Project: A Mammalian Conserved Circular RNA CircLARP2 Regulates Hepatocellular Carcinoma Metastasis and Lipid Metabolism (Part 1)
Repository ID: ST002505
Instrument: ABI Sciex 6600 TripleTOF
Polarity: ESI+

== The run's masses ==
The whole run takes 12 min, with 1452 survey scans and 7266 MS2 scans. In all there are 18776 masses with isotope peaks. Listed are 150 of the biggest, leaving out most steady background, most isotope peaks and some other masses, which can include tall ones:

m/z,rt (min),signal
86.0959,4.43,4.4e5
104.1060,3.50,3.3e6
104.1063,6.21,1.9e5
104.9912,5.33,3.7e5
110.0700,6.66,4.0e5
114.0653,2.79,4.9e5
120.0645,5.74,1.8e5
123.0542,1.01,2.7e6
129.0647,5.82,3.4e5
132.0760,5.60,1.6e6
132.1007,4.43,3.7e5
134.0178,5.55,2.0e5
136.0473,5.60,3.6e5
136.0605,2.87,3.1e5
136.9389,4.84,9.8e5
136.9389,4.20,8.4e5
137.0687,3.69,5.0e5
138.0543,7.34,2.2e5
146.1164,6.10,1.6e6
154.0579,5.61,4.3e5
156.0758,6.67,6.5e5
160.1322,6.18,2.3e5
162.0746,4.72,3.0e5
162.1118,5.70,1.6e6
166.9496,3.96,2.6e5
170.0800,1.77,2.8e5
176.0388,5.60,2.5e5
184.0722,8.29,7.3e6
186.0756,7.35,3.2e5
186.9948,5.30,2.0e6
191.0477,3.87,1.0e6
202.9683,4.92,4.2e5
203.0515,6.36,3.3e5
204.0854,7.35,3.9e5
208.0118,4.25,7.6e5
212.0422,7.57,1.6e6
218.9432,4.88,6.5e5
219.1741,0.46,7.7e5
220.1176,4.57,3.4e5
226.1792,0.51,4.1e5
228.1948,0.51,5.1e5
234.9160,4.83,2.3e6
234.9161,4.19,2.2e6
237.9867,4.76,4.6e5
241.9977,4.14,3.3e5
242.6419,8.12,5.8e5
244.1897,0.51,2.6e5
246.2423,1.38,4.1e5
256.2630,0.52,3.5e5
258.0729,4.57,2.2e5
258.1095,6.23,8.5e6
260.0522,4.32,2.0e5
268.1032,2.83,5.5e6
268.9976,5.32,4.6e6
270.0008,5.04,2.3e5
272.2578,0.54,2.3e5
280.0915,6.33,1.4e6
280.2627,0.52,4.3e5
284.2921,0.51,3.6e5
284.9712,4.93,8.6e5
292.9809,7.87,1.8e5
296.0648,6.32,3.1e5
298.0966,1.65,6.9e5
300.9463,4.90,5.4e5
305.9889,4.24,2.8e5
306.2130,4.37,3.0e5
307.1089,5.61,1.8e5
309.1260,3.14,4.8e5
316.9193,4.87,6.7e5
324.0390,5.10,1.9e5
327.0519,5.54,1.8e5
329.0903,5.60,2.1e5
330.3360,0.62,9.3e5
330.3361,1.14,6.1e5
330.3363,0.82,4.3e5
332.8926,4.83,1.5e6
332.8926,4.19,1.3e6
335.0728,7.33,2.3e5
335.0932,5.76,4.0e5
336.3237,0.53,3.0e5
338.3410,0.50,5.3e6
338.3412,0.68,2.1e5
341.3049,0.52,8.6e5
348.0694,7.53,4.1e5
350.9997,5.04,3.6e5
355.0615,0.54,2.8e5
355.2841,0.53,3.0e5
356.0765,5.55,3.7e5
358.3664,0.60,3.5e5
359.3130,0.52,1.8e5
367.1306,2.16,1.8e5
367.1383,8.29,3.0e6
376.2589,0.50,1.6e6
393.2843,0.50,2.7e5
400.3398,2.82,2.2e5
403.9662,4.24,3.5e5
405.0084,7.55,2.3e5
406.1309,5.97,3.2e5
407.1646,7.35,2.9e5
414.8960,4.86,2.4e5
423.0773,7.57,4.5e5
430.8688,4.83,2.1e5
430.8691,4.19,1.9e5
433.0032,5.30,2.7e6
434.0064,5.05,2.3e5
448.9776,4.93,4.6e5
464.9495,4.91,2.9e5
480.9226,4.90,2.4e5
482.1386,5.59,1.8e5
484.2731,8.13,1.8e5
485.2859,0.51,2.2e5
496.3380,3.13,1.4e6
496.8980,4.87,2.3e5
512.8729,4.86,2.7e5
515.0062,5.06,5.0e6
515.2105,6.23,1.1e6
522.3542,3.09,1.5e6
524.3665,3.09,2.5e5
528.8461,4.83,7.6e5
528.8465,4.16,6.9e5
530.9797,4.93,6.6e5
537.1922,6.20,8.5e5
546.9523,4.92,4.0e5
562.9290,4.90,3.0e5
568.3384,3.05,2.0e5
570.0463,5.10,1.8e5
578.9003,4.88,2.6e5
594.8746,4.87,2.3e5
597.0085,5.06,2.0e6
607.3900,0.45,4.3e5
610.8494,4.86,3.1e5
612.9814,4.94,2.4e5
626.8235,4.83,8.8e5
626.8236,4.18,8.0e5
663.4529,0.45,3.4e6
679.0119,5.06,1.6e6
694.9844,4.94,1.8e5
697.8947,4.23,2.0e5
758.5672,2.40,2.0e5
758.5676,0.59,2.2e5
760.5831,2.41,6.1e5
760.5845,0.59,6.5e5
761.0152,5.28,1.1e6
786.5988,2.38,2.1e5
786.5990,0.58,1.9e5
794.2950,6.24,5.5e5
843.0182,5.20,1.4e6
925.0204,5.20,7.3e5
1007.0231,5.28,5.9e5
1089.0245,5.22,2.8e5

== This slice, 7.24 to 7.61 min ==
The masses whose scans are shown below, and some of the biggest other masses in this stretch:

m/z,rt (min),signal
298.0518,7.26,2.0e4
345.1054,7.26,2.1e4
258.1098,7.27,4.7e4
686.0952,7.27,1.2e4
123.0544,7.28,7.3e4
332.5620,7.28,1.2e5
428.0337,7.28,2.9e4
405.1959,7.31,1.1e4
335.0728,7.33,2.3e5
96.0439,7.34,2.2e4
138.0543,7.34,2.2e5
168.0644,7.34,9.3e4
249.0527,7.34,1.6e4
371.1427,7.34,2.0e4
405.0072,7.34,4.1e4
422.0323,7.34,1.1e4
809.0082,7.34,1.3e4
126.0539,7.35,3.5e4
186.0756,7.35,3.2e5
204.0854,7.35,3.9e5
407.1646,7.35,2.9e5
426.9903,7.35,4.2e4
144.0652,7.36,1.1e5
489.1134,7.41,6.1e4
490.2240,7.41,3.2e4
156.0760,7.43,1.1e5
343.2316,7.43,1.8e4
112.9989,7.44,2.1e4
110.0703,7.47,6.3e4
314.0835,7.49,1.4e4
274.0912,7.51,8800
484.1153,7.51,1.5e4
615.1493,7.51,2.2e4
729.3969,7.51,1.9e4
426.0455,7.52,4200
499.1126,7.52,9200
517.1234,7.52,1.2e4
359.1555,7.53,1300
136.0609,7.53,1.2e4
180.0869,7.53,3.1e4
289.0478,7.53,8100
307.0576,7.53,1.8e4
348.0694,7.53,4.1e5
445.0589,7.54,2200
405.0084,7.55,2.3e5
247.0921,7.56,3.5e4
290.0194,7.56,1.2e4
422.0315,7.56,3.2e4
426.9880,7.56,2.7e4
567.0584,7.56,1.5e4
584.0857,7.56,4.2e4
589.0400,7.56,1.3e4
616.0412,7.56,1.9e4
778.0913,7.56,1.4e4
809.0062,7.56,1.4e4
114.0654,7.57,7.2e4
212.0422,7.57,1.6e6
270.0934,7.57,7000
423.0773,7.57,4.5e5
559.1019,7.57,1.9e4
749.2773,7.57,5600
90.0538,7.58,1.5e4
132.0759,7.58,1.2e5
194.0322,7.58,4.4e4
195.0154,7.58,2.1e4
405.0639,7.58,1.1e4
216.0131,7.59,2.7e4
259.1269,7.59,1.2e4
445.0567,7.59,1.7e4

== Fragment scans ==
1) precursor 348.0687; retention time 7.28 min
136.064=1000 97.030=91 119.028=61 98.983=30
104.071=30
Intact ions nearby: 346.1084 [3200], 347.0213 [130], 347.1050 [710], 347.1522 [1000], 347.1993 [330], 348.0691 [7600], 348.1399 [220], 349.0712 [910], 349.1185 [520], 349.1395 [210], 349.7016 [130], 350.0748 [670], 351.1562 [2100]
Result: [M+H]+ of C10H14N5O7P: adenosine 5'-monophosphate, Nc1ncnc2c1ncn2C1OC(COP(=O)(O)O)C(O)C1O, or an isomer much like it. Likely class: Purine nucleotides.
Chance of each structure for C10H14N5O7P [M+H]+:
adenosine 5'-monophosphate, Nc1ncnc2c1ncn2C1OC(COP(=O)(O)O)C(O)C1O, p=39%
2'-Adenylic acid, Nc1ncnc2c1ncn2C1OC(CO)C(O)C1OP(=O)(O)O, p=5%
3'-AMP, Nc1ncnc2c1ncn2C1OC(CO)C(OP(=O)(O)O)C1O, p=4%
7-(5-O-phosphono-ribofuranosyl)-7H-purin-2-amine, N=c1nc2ncn(C3OC(COP(=O)(O)O)C(O)C3O)c2c[nH]1, p=3%
not listed, p=49%

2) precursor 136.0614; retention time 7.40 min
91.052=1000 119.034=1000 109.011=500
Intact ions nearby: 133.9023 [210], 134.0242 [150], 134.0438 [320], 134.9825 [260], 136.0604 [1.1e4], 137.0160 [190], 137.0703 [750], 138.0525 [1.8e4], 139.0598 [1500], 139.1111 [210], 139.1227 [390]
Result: Composition C5H6N5+; not identified further. Possibly formed in the source. Much of the strong signal is not assigned to this ion.

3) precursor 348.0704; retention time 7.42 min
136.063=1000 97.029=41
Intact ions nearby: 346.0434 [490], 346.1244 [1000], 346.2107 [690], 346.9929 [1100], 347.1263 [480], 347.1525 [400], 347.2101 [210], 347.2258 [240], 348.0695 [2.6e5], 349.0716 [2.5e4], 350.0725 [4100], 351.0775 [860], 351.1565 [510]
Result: Tentatively adenosine 5'-monophosphate, Nc1ncnc2c1ncn2C1OC(COP(=O)(O)O)C(O)C1O or a related isomer (C10H14N5O7P, [M+H]+).
Chance of each structure for C10H14N5O7P [M+H]+:
adenosine 5'-monophosphate, Nc1ncnc2c1ncn2C1OC(COP(=O)(O)O)C(O)C1O, p=48%
not listed, p=52%
Peak assignments:
97.029 = C5H5O2+

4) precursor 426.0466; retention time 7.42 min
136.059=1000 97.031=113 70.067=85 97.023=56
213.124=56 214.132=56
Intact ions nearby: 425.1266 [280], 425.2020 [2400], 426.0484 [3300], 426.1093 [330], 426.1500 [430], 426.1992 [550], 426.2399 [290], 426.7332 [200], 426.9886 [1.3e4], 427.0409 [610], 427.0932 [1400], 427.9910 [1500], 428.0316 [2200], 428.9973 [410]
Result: C11H17N5O9PS+; most likely C11H16N5O9PS as [M+H]+. No structure assigned.
Chance of each structure for C11H16N5O9PS [M+H]+:
CS(=O)(=O)OP(=O)(O)OCC1OC(n2cnc3c(N)ncnc32)C(O)C1O (in silico), p=19%
Nc1ncnc2c1ncn2C1OC(COP(=O)(O)CS(=O)(=O)O)C(O)C1O, p=4%
not listed, p=77%
Peak assignments:
213.124 = C10H17N2O3+
136.059 = C4H10NO4+

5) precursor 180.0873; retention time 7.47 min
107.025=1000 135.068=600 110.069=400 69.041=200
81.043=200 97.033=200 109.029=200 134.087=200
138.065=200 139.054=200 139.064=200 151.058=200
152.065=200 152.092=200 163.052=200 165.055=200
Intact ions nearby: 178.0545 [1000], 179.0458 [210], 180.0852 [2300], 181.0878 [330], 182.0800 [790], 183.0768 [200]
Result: Tentative composition C7H10N5O+. This scan alone may not settle the call. Much of the strong signal is not assigned to this ion.

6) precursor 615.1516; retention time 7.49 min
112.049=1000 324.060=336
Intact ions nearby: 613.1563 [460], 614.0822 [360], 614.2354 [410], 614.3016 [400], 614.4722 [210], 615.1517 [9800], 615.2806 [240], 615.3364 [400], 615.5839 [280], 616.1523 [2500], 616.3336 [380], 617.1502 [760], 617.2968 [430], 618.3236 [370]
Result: [M+H]+ of C20H31N4O16P, probably CMP-N-acetyl-beta-neuraminate, CC(=O)NC1C(O)CC(OP(=O)(O)OCC2OC(n3ccc(N)nc3=O)C(O)C2O)(C(=O)O)OC1C(O)C(O)CO. Likely class: Pyrimidine nucleotides.
Chance of each structure for C20H31N4O16P [M+H]+:
CMP-N-acetyl-beta-neuraminate, CC(=O)NC1C(O)CC(OP(=O)(O)OCC2OC(n3ccc(N)nc3=O)C(O)C2O)(C(=O)O)OC1C(O)C(O)CO, p=79%
not listed, p=21%
Peak assignments:
112.049 = C4H6N3O+ (*n1ccc(N)nc1=O)

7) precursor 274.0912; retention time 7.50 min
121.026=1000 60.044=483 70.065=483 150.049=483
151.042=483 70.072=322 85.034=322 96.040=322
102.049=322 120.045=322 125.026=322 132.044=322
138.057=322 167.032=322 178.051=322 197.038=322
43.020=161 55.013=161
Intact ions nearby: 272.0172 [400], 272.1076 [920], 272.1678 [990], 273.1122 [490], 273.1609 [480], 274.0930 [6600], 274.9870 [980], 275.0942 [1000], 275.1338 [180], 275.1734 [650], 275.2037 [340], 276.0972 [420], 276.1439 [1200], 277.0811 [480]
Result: Tentative composition C11H16NO7+. Much of the strong signal is not assigned to this ion.

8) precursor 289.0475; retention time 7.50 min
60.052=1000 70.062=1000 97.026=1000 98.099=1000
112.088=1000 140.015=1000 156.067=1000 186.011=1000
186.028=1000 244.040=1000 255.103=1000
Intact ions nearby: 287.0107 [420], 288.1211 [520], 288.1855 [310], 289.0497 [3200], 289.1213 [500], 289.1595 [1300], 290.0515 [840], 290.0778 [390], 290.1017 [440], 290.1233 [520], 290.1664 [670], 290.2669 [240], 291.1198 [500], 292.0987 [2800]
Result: Tentative composition C10H13N2O6S+. This scan alone may not settle the call.

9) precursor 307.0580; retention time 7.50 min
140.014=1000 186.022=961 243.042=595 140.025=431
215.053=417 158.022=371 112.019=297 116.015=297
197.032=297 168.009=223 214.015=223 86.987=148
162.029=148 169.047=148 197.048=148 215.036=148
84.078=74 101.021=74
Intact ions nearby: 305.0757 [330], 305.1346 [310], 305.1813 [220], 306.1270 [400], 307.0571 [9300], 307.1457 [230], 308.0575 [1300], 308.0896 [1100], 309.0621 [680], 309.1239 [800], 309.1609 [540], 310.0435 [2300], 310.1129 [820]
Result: C10H15N2O7S+; most likely C10H14N2O7S as [M+H]+. No structure assigned. Likely class: Carboxylic acids and derivatives.
Peak assignments:
243.042 = C9H11N2O4S+ (CH2O2 + H2O lost)
215.053 = C9H11O6+ (CH4N2OS lost)
215.036 = C9H11O4S+ (CH4N2O3 lost)
214.015 = C8H8NO4S+ (C2H7NO3 lost)
197.048 = C6H13O5S+
186.022 = C7H8NO3S+
116.015 = C4H6NOS+

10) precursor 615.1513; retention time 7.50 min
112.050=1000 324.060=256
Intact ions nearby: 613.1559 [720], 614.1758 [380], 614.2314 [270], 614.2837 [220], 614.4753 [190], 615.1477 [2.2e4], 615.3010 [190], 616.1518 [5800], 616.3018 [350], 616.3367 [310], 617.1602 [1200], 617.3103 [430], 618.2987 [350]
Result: [M+H]+ of C20H31N4O16P, probably CMP-N-acetyl-beta-neuraminate, CC(=O)NC1C(O)CC(OP(=O)(O)OCC2OC(n3ccc(N)nc3=O)C(O)C2O)(C(=O)O)OC1C(O)C(O)CO. Likely class: Pyrimidine nucleotides.
Chance of each structure for C20H31N4O16P [M+H]+:
CMP-N-acetyl-beta-neuraminate, CC(=O)NC1C(O)CC(OP(=O)(O)OCC2OC(n3ccc(N)nc3=O)C(O)C2O)(C(=O)O)OC1C(O)C(O)CO, p=79%
not listed, p=21%
Peak assignments:
112.050 = C4H6N3O+ (*n1ccc(N)nc1=O)

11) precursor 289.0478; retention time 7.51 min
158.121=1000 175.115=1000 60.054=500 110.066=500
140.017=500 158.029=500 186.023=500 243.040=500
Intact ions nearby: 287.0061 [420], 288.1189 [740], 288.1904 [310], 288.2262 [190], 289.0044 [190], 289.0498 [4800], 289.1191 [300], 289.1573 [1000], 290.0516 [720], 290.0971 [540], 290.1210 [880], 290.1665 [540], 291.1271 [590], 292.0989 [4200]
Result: Composition C10H13N2O6S+; not identified further. Another ion of the same compound would help confirm this. Much of the strong signal is not assigned to this ion.

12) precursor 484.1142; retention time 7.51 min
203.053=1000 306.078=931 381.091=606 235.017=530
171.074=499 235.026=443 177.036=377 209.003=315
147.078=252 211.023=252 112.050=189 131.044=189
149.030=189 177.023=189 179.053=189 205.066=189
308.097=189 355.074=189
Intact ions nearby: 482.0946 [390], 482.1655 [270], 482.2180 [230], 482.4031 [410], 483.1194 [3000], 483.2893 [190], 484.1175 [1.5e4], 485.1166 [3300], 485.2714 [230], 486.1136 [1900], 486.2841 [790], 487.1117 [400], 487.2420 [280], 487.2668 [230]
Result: Losses from the precursor: C5H7NO3 to 355.074. No confident formula. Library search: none.

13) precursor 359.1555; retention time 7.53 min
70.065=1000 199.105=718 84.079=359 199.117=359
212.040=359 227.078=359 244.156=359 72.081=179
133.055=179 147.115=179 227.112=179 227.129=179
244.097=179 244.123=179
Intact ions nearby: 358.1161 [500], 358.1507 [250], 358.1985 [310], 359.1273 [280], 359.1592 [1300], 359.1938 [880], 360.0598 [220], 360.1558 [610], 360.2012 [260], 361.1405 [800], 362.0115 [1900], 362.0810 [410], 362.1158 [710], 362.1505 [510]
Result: Losses from the precursor: C5H8O4 to 227.112. Fragments with one fitting formula: 84.079 C5H10N+, 72.081 C4H10N+, 70.065 C4H8N+. Possible markers: 84.079 (lysine or pipecolate immonium), 70.065 (proline immonium). No confident formula. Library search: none.

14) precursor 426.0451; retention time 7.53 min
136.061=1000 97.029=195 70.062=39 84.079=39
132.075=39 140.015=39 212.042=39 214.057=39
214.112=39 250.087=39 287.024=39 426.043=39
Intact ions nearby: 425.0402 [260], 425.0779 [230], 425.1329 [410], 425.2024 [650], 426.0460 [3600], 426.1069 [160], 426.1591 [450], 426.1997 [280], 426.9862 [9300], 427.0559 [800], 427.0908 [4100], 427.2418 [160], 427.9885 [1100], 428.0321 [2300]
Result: C11H17N5O9PS+; most likely C11H16N5O9PS as [M+H]+. No structure assigned. This scan alone may not settle the call.
Chance of each structure for C11H16N5O9PS [M+H]+:
CS(=O)(=O)OP(=O)(O)OCC1OC(n2cnc3c(N)ncnc32)C(O)C1O (in silico), p=14%
Nc1ncnc2c1ncn2C1OC(COP(=O)(O)CS(=O)(=O)O)C(O)C1O, p=3%
not listed, p=83%
Peak assignments:
426.043 = precursor
97.029 = C5H5O2+

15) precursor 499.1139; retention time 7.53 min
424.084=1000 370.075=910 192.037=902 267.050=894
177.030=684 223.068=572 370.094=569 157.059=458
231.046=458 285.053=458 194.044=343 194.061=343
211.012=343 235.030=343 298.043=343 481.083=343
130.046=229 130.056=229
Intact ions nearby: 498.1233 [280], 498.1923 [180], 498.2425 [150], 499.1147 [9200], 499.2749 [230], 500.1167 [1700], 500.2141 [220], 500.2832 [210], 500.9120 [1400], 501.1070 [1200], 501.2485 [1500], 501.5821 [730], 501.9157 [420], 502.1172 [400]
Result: Losses from the precursor: C2H5NO2 to 424.084, C5H7NO3 to 370.075. Formula candidates: C24H23N2O8S+, score 0.10; C27H19N2O8+, score 0.09. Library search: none.

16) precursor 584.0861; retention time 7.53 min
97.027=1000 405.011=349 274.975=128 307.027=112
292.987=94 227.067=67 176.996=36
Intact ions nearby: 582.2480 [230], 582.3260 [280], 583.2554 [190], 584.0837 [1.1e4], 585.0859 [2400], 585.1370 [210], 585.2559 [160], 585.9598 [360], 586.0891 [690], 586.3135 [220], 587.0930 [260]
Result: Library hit: Uridine diphosphate glucose; C15H24N2O17P2; [M+NH4]+; O=c1ccn(C2OC(COP(=O)(O)OP(=O)(O)OC3OC(CO)C(O)C(O)C3O)C(O)C2O)c(=O)[nH]1. A positional isomer or stereoisomer could give the same spectrum. Belongs to Pyrimidine nucleotides.
Peak assignments:
97.027 = C5H5O2+

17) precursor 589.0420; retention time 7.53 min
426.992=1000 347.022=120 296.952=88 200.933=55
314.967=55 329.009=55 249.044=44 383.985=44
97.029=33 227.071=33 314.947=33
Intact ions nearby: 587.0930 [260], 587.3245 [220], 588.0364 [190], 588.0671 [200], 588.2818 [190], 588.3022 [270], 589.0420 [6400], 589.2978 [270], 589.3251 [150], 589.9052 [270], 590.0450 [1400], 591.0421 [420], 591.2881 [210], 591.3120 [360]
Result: Appears at about the same time as scan 16, and the two masses fit one molecule, C15H24N2O17P2, as [M+NH4]+ there and [M+Na]+ here. Formula C15H24N2O17P2, ion [M+Na]+. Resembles Uridine diphosphate glucose (O=c1ccn(C2OC(COP(=O)(O)OP(=O)(O)OC3OC(CO)C(O)C(O)C3O)C(O)C2O)c(=O)[nH]1) but not peak for peak; possibly an isomer. Belongs to Nucleosides, nucleotides, and analogues > Pyrimidine nucleotides.
Peak assignments:
426.992 = C9H14N2NaO12P2+
200.933 = C2H3O7P2+

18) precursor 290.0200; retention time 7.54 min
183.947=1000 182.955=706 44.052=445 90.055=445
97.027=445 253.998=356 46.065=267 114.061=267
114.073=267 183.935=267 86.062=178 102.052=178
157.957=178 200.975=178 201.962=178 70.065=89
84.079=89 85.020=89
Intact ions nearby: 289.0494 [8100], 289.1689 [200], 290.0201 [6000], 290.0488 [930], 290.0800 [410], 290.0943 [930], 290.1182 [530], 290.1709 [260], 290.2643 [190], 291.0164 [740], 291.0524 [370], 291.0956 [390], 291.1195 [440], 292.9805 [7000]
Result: Losses from the precursor: 2 H2O to 253.998. Fragments with one fitting formula: 90.055 C3H8NO2+, 84.079 C5H10N+, 70.065 C4H8N+, 46.065 C2H8N+. No confident formula. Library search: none.

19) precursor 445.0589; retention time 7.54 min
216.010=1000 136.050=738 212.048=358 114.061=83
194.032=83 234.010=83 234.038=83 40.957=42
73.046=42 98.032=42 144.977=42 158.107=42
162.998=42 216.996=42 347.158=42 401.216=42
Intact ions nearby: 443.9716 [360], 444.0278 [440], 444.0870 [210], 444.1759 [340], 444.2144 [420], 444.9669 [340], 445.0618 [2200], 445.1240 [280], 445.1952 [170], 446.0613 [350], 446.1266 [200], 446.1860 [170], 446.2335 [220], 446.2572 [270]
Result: Tentative composition C8H20N6NaO10P2+. This scan alone may not settle the call.
Peak assignments:
136.050 = C6H6N3O+

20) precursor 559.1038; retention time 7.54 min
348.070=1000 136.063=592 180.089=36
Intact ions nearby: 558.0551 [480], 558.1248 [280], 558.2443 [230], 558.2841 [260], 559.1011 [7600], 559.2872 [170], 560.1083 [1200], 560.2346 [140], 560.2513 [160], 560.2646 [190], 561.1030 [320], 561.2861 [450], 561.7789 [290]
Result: Formula candidates: C18H25N4NaO13P+, score 0.15. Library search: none.

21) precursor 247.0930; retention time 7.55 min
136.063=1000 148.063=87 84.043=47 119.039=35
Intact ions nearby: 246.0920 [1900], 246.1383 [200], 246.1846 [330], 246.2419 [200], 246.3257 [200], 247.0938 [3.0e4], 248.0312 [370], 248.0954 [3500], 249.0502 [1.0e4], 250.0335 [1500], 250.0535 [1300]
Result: Composition C10H11N6O2+; not identified further.
Chance of each structure for C10H10N6O2 [M+H]+:
Nc1ncnc2c1ncn2C1CCC(=O)NC1=O (in silico), p=9%
O=C1CCC(C(=O)Nc2ncnc3nc[nH]c23)N1 (in silico), p=6%
not listed, p=85%
Peak assignments:
148.063 = C6H6N5+ (C4H5NO2 lost)
84.043 = C4H6NO+

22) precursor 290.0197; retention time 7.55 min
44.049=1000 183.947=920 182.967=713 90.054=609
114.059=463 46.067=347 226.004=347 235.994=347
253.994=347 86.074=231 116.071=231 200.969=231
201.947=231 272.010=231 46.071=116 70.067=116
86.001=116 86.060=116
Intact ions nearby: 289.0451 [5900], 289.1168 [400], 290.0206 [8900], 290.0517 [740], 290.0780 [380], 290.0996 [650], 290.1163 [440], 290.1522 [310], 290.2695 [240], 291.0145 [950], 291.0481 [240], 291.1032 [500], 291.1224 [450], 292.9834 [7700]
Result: Losses from the precursor: H2O to 272.010, CH2O2 + H2O to 226.004. Fragments with one fitting formula: 86.060 C4H8NO+, 44.049 C2H6N+. Formula candidates: C5H13N3O7PS+, score 0.12. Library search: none.

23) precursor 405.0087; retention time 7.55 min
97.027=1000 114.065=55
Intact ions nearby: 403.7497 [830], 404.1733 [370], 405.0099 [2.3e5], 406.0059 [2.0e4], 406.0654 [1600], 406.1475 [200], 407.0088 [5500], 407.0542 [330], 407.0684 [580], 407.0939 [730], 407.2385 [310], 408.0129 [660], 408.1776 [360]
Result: [M+H]+ of C9H14N2O12P2: Uridine 5'-diphosphate, O=c1ccn(C2OC(COP(=O)(O)OP(=O)(O)O)C(O)C2O)c(=O)[nH]1, or an isomer much like it. Likely class: Pyrimidine nucleotides.
Peak assignments:
97.027 = C5H5O2+

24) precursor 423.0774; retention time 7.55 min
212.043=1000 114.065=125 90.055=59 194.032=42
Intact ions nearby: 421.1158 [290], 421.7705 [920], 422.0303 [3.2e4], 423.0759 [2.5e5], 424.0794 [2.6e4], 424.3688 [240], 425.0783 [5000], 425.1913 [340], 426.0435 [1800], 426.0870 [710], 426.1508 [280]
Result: Composition C8H21N6O10P2+; not identified further. Likely class: Carboxylic acids and derivatives.
Peak assignments:
90.055 = C3H8NO2+

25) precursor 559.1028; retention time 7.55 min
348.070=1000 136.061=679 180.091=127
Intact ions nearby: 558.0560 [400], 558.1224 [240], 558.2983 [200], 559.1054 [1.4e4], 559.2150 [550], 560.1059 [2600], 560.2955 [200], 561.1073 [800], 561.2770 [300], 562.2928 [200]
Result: Formula candidates: C18H25N4NaO13P+, score 0.24. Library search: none.

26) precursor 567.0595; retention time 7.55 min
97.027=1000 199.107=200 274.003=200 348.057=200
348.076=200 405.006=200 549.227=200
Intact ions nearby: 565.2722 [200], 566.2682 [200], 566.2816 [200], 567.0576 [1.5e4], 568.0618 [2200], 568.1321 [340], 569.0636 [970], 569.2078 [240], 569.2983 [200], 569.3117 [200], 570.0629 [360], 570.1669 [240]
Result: Tentatively Uridine diphosphate glucose, O=c1nc(O)ccn1C1OC(COP(=O)(O)OP(=O)(O)OC2OC(CO)C(O)C(O)C2O)C(O)C1O or a related isomer (C15H24N2O17P2, [M+H]+). Likely class: Pyrimidine nucleotides.
Peak assignments:
199.107 = C9H15N2O3+
97.027 = C5H5O2+

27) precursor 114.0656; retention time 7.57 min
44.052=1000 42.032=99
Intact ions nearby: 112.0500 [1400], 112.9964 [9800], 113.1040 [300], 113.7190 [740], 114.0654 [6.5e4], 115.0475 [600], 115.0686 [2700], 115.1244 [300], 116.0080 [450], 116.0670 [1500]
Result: Elutes with scan 24, which has this ion among its fragments, so it may be a piece broken off in the ion source. Going by this scan only: Composition C4H8N3O+; not identified further. Possibly formed in the source. Much of the strong signal is not assigned to this ion.

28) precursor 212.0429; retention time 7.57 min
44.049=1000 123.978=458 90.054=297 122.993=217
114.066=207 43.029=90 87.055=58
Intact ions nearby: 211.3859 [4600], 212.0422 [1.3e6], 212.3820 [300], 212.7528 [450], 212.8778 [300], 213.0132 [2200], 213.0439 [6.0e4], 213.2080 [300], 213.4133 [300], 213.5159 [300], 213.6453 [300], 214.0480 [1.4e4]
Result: C4H10N3O5P, seen as [M+H]+. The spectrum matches Phosphocreatine, CN(CC(=O)O)C(=N)NP(=O)(O)O (MSI level 2). Belongs to Carboxylic acids and derivatives.
Peak assignments:
123.978 = CH3NO4P+ (C3H8N2O lost)
114.066 = C4H8N3O+ (H3PO4 lost)
90.054 = C3H8NO2+
87.055 = C3H7N2O+
44.049 = C2H6N+

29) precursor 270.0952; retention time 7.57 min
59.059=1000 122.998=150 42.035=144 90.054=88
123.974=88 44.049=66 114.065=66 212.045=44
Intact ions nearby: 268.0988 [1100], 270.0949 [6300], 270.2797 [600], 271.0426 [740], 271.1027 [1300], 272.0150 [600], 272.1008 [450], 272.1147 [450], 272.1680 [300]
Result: Fragments with one fitting formula: 114.065 C4H8N3O+, 90.054 C3H8NO2+, 59.059 C2H7N2+, 44.049 C2H6N+. No confident formula. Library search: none.

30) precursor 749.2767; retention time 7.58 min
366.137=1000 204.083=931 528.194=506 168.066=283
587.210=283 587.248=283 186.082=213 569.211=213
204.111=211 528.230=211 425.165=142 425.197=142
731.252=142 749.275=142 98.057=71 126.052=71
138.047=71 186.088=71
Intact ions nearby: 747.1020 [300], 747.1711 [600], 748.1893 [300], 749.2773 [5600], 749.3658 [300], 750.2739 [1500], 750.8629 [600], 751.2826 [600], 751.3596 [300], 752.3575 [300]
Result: C28H49N2O21+; most likely C28H48N2O21 as [M+H]+. No structure assigned. Likely class: Organooxygen compounds.
Chance of each structure for C28H48N2O21 [M+H]+:
Glycan Man2a, CC(=O)NC1C(O)OC(CO)C(OC2OC(CO)C(OC3OC(COC4OC(CO)C(O)C(O)C4O)C(O)C(O)C3O)C(O)C2NC(C)=O)C1O, p=7%
CC(=O)NC1C(O)OC(CO)C(OC2OC(COC3OC(CO)C(O)C(O)C3NC(C)=O)C(O)C(OC3OC(CO)C(O)C(O)C3O)C2O)C1O, p=3%
not listed, p=90%
Peak assignments:
749.275 = precursor
569.211 = C23H37O16+
528.230 = C21H38NO14+
528.194 = C20H34NO15+
168.066 = C8H10NO3+

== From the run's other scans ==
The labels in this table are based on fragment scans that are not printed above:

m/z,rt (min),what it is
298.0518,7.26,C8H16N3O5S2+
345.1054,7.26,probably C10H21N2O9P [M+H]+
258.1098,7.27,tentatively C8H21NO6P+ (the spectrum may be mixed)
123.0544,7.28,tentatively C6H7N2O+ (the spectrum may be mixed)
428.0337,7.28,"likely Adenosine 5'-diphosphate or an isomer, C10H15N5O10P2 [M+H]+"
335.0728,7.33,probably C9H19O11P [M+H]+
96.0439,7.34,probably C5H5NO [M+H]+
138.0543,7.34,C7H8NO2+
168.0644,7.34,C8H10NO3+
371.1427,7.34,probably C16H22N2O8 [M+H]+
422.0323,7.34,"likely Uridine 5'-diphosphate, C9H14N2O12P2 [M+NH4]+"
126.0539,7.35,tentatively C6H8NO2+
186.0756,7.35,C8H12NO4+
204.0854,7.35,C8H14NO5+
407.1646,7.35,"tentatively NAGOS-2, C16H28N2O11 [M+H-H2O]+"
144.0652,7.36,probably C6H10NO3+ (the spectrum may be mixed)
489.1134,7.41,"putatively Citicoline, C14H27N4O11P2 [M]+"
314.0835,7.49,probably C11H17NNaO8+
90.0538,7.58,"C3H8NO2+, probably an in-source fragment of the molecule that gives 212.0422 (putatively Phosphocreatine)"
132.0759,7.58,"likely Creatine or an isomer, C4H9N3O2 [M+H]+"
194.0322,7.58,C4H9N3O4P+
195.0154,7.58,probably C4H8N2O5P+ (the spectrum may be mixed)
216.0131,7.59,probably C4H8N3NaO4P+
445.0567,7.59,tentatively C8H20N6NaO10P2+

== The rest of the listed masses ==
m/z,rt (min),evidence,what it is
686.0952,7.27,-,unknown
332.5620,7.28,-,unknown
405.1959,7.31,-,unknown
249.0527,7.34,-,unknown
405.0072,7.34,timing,probably [M+H]+ of the molecule that gives 422.0323 (likely Uridine 5'-diphosphate)
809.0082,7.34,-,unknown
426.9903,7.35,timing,probably [M+Na]+ of the molecule that gives 422.0323 (likely Uridine 5'-diphosphate)
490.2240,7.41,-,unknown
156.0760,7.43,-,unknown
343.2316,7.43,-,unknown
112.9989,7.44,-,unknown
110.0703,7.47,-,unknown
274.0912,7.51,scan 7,tentatively C11H16NO7+ (the spectrum may be mixed)
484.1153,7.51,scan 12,unknown
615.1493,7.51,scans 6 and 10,"likely CMP-N-acetyl-beta-neuraminate, C20H31N4O16P [M+H]+"
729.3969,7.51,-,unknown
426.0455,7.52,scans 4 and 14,probably C11H16N5O9PS [M+H]+
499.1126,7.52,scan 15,unknown
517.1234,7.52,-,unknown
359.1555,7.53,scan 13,unknown
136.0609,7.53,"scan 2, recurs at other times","probably C5H6N5+ (the spectrum may be mixed) (perhaps background, or a peak's tail)"
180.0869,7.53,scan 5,tentatively C7H10N5O+ (the spectrum may be mixed)
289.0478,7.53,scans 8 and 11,tentatively C10H13N2O6S+
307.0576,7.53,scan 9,probably C10H14N2O7S [M+H]+
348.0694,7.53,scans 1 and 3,"adenosine 5'-monophosphate or an isomer, C10H14N5O7P [M+H]+"
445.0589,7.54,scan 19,tentatively C8H20N6NaO10P2+
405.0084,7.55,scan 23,"Uridine 5'-diphosphate or an isomer, C9H14N2O12P2 [M+H]+"
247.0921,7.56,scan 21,C10H11N6O2+
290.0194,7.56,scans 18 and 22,unknown
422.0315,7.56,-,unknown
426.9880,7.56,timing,probably [M+Na]+ of the molecule that gives 405.0084 (Uridine 5'-diphosphate or an isomer)
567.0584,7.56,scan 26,"tentatively Uridine diphosphate glucose or an isomer, C15H24N2O17P2 [M+H]+"
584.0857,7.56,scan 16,"putatively Uridine diphosphate glucose or an isomer, C15H24N2O17P2 [M+NH4]+"
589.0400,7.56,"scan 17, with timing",probably [M+Na]+ of the molecule that gives 584.0857 (putatively Uridine diphosphate glucose or an isomer)
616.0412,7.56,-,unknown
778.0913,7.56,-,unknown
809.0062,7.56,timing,probably [2M+H]+ of the molecule that gives 405.0084 (Uridine 5'-diphosphate or an isomer)
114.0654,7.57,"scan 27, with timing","C4H8N3O+, probably an in-source fragment of the molecule that gives 212.0422 (putatively Phosphocreatine)"
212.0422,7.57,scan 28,"putatively Phosphocreatine, C4H10N3O5P [M+H]+"
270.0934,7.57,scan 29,unknown
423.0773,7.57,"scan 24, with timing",probably [2M+H]+ of the molecule that gives 212.0422 (putatively Phosphocreatine)
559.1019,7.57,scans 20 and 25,unknown
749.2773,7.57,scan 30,probably C28H48N2O21 [M+H]+
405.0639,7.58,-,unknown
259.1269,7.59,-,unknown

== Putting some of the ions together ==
- At 7.34 min, 3 masses probably come from one molecule, likely Uridine 5'-diphosphate (C9H14N2O12P2): 422.0323 [M+NH4]+, 405.0072 [M+H]+ and 426.9903 [M+Na]+.
- At 7.55 min, 3 masses probably come from one molecule, Uridine 5'-diphosphate or an isomer (C9H14N2O12P2): 405.0084 [M+H]+, 426.9880 [M+Na]+ and 809.0062 [2M+H]+.
- At 7.56 min, 2 masses probably come from one molecule, putatively Uridine diphosphate glucose or an isomer (C15H24N2O17P2): 584.0857 [M+NH4]+ and 589.0400 [M+Na]+.
- At 7.57 min, 4 masses probably come from one molecule, putatively Phosphocreatine (C4H10N3O5P): 212.0422 [M+H]+, 423.0773 [2M+H]+, 90.0538 fragment and 114.0654 fragment.